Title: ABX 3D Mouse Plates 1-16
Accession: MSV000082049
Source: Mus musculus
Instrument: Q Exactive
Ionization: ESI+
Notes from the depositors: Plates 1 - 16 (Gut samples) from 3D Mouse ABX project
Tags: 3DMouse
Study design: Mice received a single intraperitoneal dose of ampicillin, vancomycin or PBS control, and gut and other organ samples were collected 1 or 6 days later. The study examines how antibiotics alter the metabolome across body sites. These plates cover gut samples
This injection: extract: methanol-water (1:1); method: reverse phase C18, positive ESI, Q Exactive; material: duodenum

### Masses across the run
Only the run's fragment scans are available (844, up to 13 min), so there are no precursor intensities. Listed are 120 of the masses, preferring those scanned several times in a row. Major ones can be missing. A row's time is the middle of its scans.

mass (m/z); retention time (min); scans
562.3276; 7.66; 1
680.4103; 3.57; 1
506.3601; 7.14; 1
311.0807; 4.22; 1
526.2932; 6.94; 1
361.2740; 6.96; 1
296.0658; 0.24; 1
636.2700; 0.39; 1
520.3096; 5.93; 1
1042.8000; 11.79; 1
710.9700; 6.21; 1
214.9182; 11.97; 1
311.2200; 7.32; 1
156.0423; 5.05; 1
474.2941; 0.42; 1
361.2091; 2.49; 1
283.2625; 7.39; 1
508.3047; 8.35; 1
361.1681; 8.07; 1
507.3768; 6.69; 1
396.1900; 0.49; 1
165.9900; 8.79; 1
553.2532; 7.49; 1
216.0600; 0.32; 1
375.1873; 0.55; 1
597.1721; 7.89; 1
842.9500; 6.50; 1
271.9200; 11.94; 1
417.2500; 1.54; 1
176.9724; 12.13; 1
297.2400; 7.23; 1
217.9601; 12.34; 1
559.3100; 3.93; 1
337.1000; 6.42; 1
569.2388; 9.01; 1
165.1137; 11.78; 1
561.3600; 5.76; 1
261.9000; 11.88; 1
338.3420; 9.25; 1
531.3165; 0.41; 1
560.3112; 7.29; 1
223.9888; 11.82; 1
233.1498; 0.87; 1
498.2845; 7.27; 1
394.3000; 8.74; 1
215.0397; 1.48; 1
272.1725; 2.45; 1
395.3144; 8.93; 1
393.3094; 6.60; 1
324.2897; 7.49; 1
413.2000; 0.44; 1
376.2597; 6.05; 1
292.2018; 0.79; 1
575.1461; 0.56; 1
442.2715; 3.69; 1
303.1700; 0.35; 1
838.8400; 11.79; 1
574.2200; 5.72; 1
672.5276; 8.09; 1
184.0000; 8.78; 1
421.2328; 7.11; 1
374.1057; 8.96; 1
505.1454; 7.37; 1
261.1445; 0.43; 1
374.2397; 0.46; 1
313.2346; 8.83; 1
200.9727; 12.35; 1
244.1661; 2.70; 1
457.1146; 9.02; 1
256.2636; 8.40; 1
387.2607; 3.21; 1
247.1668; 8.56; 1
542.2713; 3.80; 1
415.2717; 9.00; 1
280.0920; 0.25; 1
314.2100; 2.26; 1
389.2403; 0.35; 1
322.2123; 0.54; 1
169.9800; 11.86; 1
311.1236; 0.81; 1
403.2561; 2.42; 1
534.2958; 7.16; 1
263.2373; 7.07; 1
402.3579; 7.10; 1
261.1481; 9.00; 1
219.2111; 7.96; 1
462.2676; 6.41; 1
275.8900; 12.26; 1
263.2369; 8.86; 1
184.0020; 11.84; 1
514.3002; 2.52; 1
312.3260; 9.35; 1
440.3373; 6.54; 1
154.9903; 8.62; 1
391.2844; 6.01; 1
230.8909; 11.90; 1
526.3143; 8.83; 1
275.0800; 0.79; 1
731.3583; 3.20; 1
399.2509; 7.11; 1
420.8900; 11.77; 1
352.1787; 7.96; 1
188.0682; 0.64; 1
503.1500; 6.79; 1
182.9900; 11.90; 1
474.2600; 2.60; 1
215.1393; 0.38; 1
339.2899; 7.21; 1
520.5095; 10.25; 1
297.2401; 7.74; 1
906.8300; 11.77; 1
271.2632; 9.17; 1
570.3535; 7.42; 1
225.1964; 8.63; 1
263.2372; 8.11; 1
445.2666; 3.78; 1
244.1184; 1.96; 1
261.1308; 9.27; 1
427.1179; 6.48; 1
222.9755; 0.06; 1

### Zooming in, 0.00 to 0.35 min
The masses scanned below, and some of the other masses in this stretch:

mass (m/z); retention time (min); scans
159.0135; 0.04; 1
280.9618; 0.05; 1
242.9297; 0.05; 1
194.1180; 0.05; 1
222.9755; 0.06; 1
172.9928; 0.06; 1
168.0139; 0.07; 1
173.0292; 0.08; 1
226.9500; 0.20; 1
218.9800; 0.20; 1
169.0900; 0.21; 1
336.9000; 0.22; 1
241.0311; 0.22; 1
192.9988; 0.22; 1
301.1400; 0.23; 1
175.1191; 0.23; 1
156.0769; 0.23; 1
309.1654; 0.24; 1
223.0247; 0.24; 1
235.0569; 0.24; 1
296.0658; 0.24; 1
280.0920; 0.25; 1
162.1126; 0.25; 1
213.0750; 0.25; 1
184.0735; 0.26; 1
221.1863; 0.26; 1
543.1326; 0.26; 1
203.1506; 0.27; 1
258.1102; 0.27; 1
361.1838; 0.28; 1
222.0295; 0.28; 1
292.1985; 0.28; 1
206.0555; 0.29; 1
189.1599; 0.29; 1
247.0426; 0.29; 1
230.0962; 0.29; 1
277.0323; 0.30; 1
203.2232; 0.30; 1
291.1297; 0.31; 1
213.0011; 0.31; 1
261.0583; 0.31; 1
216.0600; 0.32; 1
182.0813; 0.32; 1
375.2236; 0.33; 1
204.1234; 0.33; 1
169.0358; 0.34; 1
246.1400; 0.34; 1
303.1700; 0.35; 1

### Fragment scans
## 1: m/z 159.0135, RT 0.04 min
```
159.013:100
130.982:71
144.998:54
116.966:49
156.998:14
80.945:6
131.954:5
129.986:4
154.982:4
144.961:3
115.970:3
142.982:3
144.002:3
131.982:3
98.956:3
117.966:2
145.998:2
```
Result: Likely inorganic or metal-containing ion.

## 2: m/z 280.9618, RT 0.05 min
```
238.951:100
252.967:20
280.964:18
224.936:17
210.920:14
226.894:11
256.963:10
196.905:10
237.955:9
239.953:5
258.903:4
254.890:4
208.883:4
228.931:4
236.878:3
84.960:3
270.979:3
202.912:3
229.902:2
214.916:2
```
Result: Likely inorganic or metal-containing ion.

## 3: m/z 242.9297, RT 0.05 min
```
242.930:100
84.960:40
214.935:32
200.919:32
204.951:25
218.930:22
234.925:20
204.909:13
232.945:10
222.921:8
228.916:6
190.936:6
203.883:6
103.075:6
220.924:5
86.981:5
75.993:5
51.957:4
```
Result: Likely inorganic or metal-containing ion.

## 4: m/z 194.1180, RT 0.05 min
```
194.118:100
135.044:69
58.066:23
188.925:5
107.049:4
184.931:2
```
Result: Precursor loses C3H9N to 135.044. Fragment formulas: 135.044 C8H7O2+, 58.066 C3H8N+. Tentatively (4-carboxyphenyl)methyl-trimethylazanium, C[N+](C)(C)Cc1ccc(C(=O)O)cc1 (C11H16NO2, [M]+).
Candidates for C11H16NO2 [M]+, with the chance of each:
(4-carboxyphenyl)methyl-trimethylazanium, C[N+](C)(C)Cc1ccc(C(=O)O)cc1 (0.57)
(3-carboxyphenyl)methyl-trimethylazanium, C[N+](C)(C)Cc1cccc(C(=O)O)c1 (0.06)
something else (0.37)

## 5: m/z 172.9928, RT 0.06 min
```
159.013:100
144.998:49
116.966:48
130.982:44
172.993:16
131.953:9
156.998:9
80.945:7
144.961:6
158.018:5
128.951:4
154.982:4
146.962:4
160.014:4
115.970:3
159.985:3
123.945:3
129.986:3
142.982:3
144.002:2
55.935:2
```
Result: Likely inorganic or metal-containing ion.

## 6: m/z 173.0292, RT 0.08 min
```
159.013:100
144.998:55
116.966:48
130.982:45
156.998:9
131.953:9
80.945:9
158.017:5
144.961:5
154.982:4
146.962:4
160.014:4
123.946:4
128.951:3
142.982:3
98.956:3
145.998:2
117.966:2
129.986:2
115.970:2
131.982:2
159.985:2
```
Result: Probably not a sample metabolite as such: magnesium adduct ion, MgC4H6N4ONa+.

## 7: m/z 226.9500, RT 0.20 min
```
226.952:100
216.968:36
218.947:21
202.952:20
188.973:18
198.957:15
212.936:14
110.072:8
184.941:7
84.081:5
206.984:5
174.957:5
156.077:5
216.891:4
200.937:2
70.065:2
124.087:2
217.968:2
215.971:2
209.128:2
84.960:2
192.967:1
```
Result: Likely salt cluster ion.

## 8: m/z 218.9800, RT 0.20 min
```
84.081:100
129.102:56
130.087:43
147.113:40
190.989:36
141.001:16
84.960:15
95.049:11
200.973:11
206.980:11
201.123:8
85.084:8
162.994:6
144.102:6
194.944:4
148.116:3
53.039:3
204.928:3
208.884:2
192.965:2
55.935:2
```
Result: Likely inorganic or metal-containing ion. A better scan would help confirm this.

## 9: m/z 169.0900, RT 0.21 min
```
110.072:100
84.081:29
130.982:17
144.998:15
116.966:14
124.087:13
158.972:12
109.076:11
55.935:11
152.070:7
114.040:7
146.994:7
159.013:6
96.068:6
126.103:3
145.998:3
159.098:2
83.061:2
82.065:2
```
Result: No confident formula. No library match.

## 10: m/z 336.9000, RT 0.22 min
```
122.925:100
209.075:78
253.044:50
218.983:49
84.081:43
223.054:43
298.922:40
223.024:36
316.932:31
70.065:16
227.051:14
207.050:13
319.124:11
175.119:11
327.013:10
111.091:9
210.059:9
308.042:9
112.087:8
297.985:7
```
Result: Low-mass fragments fit 112.087 C5H10N3+, 111.091 C6H11N2+, 84.081 C5H10N+, 70.065 C4H8N+. Possible markers: 84.081 (lysine or pipecolate immonium), 70.065 (proline immonium). No confident formula. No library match.

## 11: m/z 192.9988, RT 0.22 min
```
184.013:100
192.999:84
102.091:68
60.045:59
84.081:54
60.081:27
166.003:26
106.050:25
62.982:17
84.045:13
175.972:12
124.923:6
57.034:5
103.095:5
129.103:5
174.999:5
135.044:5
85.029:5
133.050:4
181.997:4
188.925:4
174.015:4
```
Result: Precursor loses NH3 to 175.972. No confident formula. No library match.

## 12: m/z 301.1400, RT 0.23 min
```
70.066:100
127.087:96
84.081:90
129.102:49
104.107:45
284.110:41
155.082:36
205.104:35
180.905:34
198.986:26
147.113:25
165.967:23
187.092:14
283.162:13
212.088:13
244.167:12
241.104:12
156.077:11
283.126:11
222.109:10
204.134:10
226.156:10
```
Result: Precursor loses C6H10O4 to 155.082. Formula candidates: C13H21N2O6+, score 0.85; C14H25N2OS2+, score 0.09. If right, neutral C13H20N2O6, [M+H]+. Assuming C13H21N2O6+: assigned product ions: 129.102 C6H13N2O+, 127.087 C6H11N2O+, 84.081 C5H10N+, 70.066 C4H8N+. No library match.

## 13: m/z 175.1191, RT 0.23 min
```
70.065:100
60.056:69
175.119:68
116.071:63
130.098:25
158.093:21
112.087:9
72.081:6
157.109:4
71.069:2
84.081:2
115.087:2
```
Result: Assigned product ions: 116.071 C5H10NO2+, 70.065 C4H8N+. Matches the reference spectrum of Arginine. Formula C6H14N4O2, ion [M+H]+, structure N=C(N)NCCCC(N)C(=O)O. Compound class: Carboxylic acids and derivatives.

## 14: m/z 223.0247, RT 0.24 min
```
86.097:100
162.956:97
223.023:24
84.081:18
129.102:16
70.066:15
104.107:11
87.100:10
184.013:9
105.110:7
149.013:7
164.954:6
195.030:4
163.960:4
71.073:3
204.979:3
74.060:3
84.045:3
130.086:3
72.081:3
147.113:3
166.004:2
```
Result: No confident formula. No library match.

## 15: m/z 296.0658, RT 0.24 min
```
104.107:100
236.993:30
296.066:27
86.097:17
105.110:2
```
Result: Precursor loses C3H9N to 236.993. [M+K]+ of C8H20NO6P, probably Glycero-3-phosphocholine, C[N+](C)(C)CCOP(=O)([O-])OCC(O)CO.
Candidates for C8H20NO6P [M+K]+, with the chance of each:
Glycero-3-phosphocholine, C[N+](C)(C)CCOP(=O)([O-])OCC(O)CO (0.87)
something else (0.13)

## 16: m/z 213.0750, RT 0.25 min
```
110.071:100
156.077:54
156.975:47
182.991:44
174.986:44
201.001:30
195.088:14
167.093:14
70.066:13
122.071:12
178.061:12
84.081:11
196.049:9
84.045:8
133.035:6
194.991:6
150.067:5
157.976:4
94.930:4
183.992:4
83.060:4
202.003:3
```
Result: Appears at about the same time as scan 13, and together they fit one molecule, C6H14N4O2, as [M+H]+ there and [M+K]+ here. So this ion is probably C6H14KN4O2+.
Candidates for C6H14N4O2 [M+K]+, with the chance of each:
Arginine, NC(N)=NCCCC(N)C(=O)O (0.42)
something else (0.58)

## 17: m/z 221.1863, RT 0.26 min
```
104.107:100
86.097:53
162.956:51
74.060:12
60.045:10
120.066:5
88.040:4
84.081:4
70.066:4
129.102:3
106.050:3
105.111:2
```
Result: Low-mass fragments fit 120.066 C4H10NO3+, 104.107 C5H14NO+, 86.097 C5H12N+, 74.060 C3H8NO+, 60.045 C2H6NO+. Possible markers: 104.107 (choline), 86.097 (leucine or isoleucine immonium). No confident formula. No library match.

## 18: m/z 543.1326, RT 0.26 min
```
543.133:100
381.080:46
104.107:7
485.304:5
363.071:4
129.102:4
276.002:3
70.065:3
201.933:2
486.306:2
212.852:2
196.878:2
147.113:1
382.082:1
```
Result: Precursor loses C6H10O5 to 381.080. Ion C21H28NaO15+, likely [M+Na]+ of C21H28O15; structure open. A better scan would help confirm this.

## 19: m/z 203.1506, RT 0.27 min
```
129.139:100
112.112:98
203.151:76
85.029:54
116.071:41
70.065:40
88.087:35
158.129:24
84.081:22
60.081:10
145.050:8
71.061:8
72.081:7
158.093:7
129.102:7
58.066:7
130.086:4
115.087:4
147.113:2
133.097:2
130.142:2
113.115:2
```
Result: Precursor loses CH3NO to 158.129. Ion C8H19N4O2+, likely [M+H]+ of C8H18N4O2; structure open. Likely class: Carboxylic acids and derivatives.
Candidates for C8H18N4O2 [M+H]+, with the chance of each:
Symmetric dimethylarginine, CN=C(NC)NCCCC(N)C(=O)O (0.23)
something else (0.77)

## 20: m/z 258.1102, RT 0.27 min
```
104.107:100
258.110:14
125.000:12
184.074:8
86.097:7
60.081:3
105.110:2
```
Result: Appears at about the same time as scan 15, and the two masses fit one molecule, C8H20NO6P, as [M+K]+ there and [M+H]+ here. Marker ions: 104.107 choline. Neutral formula C8H20NO6P ([M+H]+); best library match Glycero-3-phosphocholine, SMILES C[N+](C)(C)CCOP(=O)([O-])OCC(O)CO.

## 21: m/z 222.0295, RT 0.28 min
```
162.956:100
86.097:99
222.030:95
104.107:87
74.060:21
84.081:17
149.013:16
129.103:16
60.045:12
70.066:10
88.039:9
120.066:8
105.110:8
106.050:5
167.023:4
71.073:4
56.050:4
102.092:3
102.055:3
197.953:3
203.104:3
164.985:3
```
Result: Precursor loses C3H9N to 162.956. [M+K]+ of C5H14NO4P, probably Phosphocholine, C[N+](C)(C)CCOP(=O)([O-])O.
Candidates for C5H14NO4P [M+K]+, with the chance of each:
Phosphocholine, C[N+](C)(C)CCOP(=O)([O-])O (0.84)
something else (0.16)

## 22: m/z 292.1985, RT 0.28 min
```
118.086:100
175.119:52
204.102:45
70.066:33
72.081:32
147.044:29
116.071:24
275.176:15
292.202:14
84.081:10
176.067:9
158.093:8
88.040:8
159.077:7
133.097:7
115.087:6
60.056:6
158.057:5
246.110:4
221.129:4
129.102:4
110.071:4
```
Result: Low-mass fragments fit 118.086 C5H12NO2+, 116.071 C5H10NO2+, 84.081 C5H10N+, 72.081 C4H10N+, 70.066 C4H8N+. Possible markers: 70.066 (proline immonium). No confident formula. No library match.

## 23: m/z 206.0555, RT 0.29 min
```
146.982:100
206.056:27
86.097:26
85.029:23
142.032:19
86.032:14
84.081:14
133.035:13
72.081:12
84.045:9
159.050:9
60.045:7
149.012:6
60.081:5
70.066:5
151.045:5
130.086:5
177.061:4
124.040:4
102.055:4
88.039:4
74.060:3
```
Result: Elutes with scan 21, and the two masses fit one molecule, C5H14NO4P, as [M+K]+ there and [M+Na]+ here. Precursor loses C3H9N to 146.982. Tentatively Phosphocholine, C[N+](C)(C)CCOP(=O)([O-])O (C5H14NO4P, [M+Na]+).
Candidates for C5H14NO4P [M+Na]+, with the chance of each:
Phosphocholine, C[N+](C)(C)CCOP(=O)([O-])O (0.58)
something else (0.42)

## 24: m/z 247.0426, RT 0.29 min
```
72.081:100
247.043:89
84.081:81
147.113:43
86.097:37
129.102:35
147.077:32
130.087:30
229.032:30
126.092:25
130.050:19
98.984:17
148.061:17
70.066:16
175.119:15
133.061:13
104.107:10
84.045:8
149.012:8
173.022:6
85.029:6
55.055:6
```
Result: Precursor loses H2O to 229.032. Low-mass fragments fit 85.029 C4H5O2+, 84.045 C4H6NO+. No confident formula. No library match.

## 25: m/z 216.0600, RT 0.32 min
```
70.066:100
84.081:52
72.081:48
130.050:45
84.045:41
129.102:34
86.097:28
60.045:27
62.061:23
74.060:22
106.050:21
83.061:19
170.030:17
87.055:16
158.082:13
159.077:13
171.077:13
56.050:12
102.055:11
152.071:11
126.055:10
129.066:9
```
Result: Low-mass fragments fit 130.050 C5H8NO3+, 84.045 C4H6NO+, 74.060 C3H8NO+, 62.061 C2H8NO+, 60.045 C2H6NO+. Possible markers: 84.045 (glutamate or glutamine fragment). No confident formula. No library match.

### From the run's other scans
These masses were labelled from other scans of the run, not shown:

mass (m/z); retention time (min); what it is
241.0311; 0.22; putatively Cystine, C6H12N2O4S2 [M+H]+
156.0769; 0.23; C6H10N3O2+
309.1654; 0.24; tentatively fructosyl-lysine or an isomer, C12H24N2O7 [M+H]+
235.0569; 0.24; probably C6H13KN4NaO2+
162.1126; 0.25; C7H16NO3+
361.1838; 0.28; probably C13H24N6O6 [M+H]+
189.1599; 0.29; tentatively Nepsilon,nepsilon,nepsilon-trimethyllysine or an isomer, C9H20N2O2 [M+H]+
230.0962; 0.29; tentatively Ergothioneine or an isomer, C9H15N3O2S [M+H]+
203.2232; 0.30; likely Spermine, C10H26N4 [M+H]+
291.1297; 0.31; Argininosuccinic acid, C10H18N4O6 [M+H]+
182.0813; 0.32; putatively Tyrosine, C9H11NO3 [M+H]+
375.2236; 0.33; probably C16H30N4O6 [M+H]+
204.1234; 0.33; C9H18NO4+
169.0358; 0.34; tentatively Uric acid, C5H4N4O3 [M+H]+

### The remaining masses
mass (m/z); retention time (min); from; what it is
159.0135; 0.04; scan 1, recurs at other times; probably an inorganic or metal-containing ion (perhaps background, or a peak's tail)
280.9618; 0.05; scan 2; probably an inorganic or metal-containing ion
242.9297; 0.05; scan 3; probably an inorganic or metal-containing ion
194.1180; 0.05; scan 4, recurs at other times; tentatively (4-carboxyphenyl)methyl-trimethylazanium, C11H16NO2 [M]+, usually a lab contaminant (perhaps background, or a peak's tail)
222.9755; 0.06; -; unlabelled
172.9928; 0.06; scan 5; probably an inorganic or metal-containing ion
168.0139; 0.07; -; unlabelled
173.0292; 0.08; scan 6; probably a magnesium adduct ion
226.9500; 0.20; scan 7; probably a salt cluster ion
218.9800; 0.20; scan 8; probably an inorganic or metal-containing ion
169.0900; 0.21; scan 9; unlabelled
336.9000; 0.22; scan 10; unlabelled
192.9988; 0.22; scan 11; unlabelled
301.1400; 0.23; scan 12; unlabelled
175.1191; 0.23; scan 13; putatively Arginine, C6H14N4O2 [M+H]+
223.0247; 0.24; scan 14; unlabelled
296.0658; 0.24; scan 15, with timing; probably [M+K]+ of the molecule that gives 258.1102 (putatively Glycero-3-phosphocholine)
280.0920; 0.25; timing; probably [M+Na]+ of the molecule that gives 258.1102 (putatively Glycero-3-phosphocholine)
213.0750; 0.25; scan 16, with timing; probably [M+K]+ of the molecule that gives 175.1191 (putatively Arginine)
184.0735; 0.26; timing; probably [M+H]+ of the molecule that gives 222.0295 (likely Phosphocholine)
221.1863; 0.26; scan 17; unlabelled
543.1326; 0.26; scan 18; probably C21H28O15 [M+Na]+
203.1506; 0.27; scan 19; probably C8H18N4O2 [M+H]+
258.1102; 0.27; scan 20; putatively Glycero-3-phosphocholine, C8H20NO6P [M+H]+
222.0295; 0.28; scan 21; likely Phosphocholine, C5H14NO4P [M+K]+
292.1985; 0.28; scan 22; unlabelled
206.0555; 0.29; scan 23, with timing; probably [M+Na]+ of the molecule that gives 222.0295 (likely Phosphocholine)
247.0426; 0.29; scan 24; unlabelled
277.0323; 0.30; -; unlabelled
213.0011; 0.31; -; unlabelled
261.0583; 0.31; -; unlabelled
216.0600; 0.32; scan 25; unlabelled
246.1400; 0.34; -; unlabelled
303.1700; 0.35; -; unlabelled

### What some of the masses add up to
- At 0.23 min, 2 masses probably come from one molecule, putatively Arginine (C6H14N4O2): 175.1191 [M+H]+ and 213.0750 [M+K]+.
- At 0.27 min, 3 masses probably come from one molecule, putatively Glycero-3-phosphocholine (C8H20NO6P): 258.1102 [M+H]+, 280.0920 [M+Na]+ and 296.0658 [M+K]+.
- At 0.28 min, 3 masses probably come from one molecule, likely Phosphocholine (C5H14NO4P): 222.0295 [M+K]+, 184.0735 [M+H]+ and 206.0555 [M+Na]+.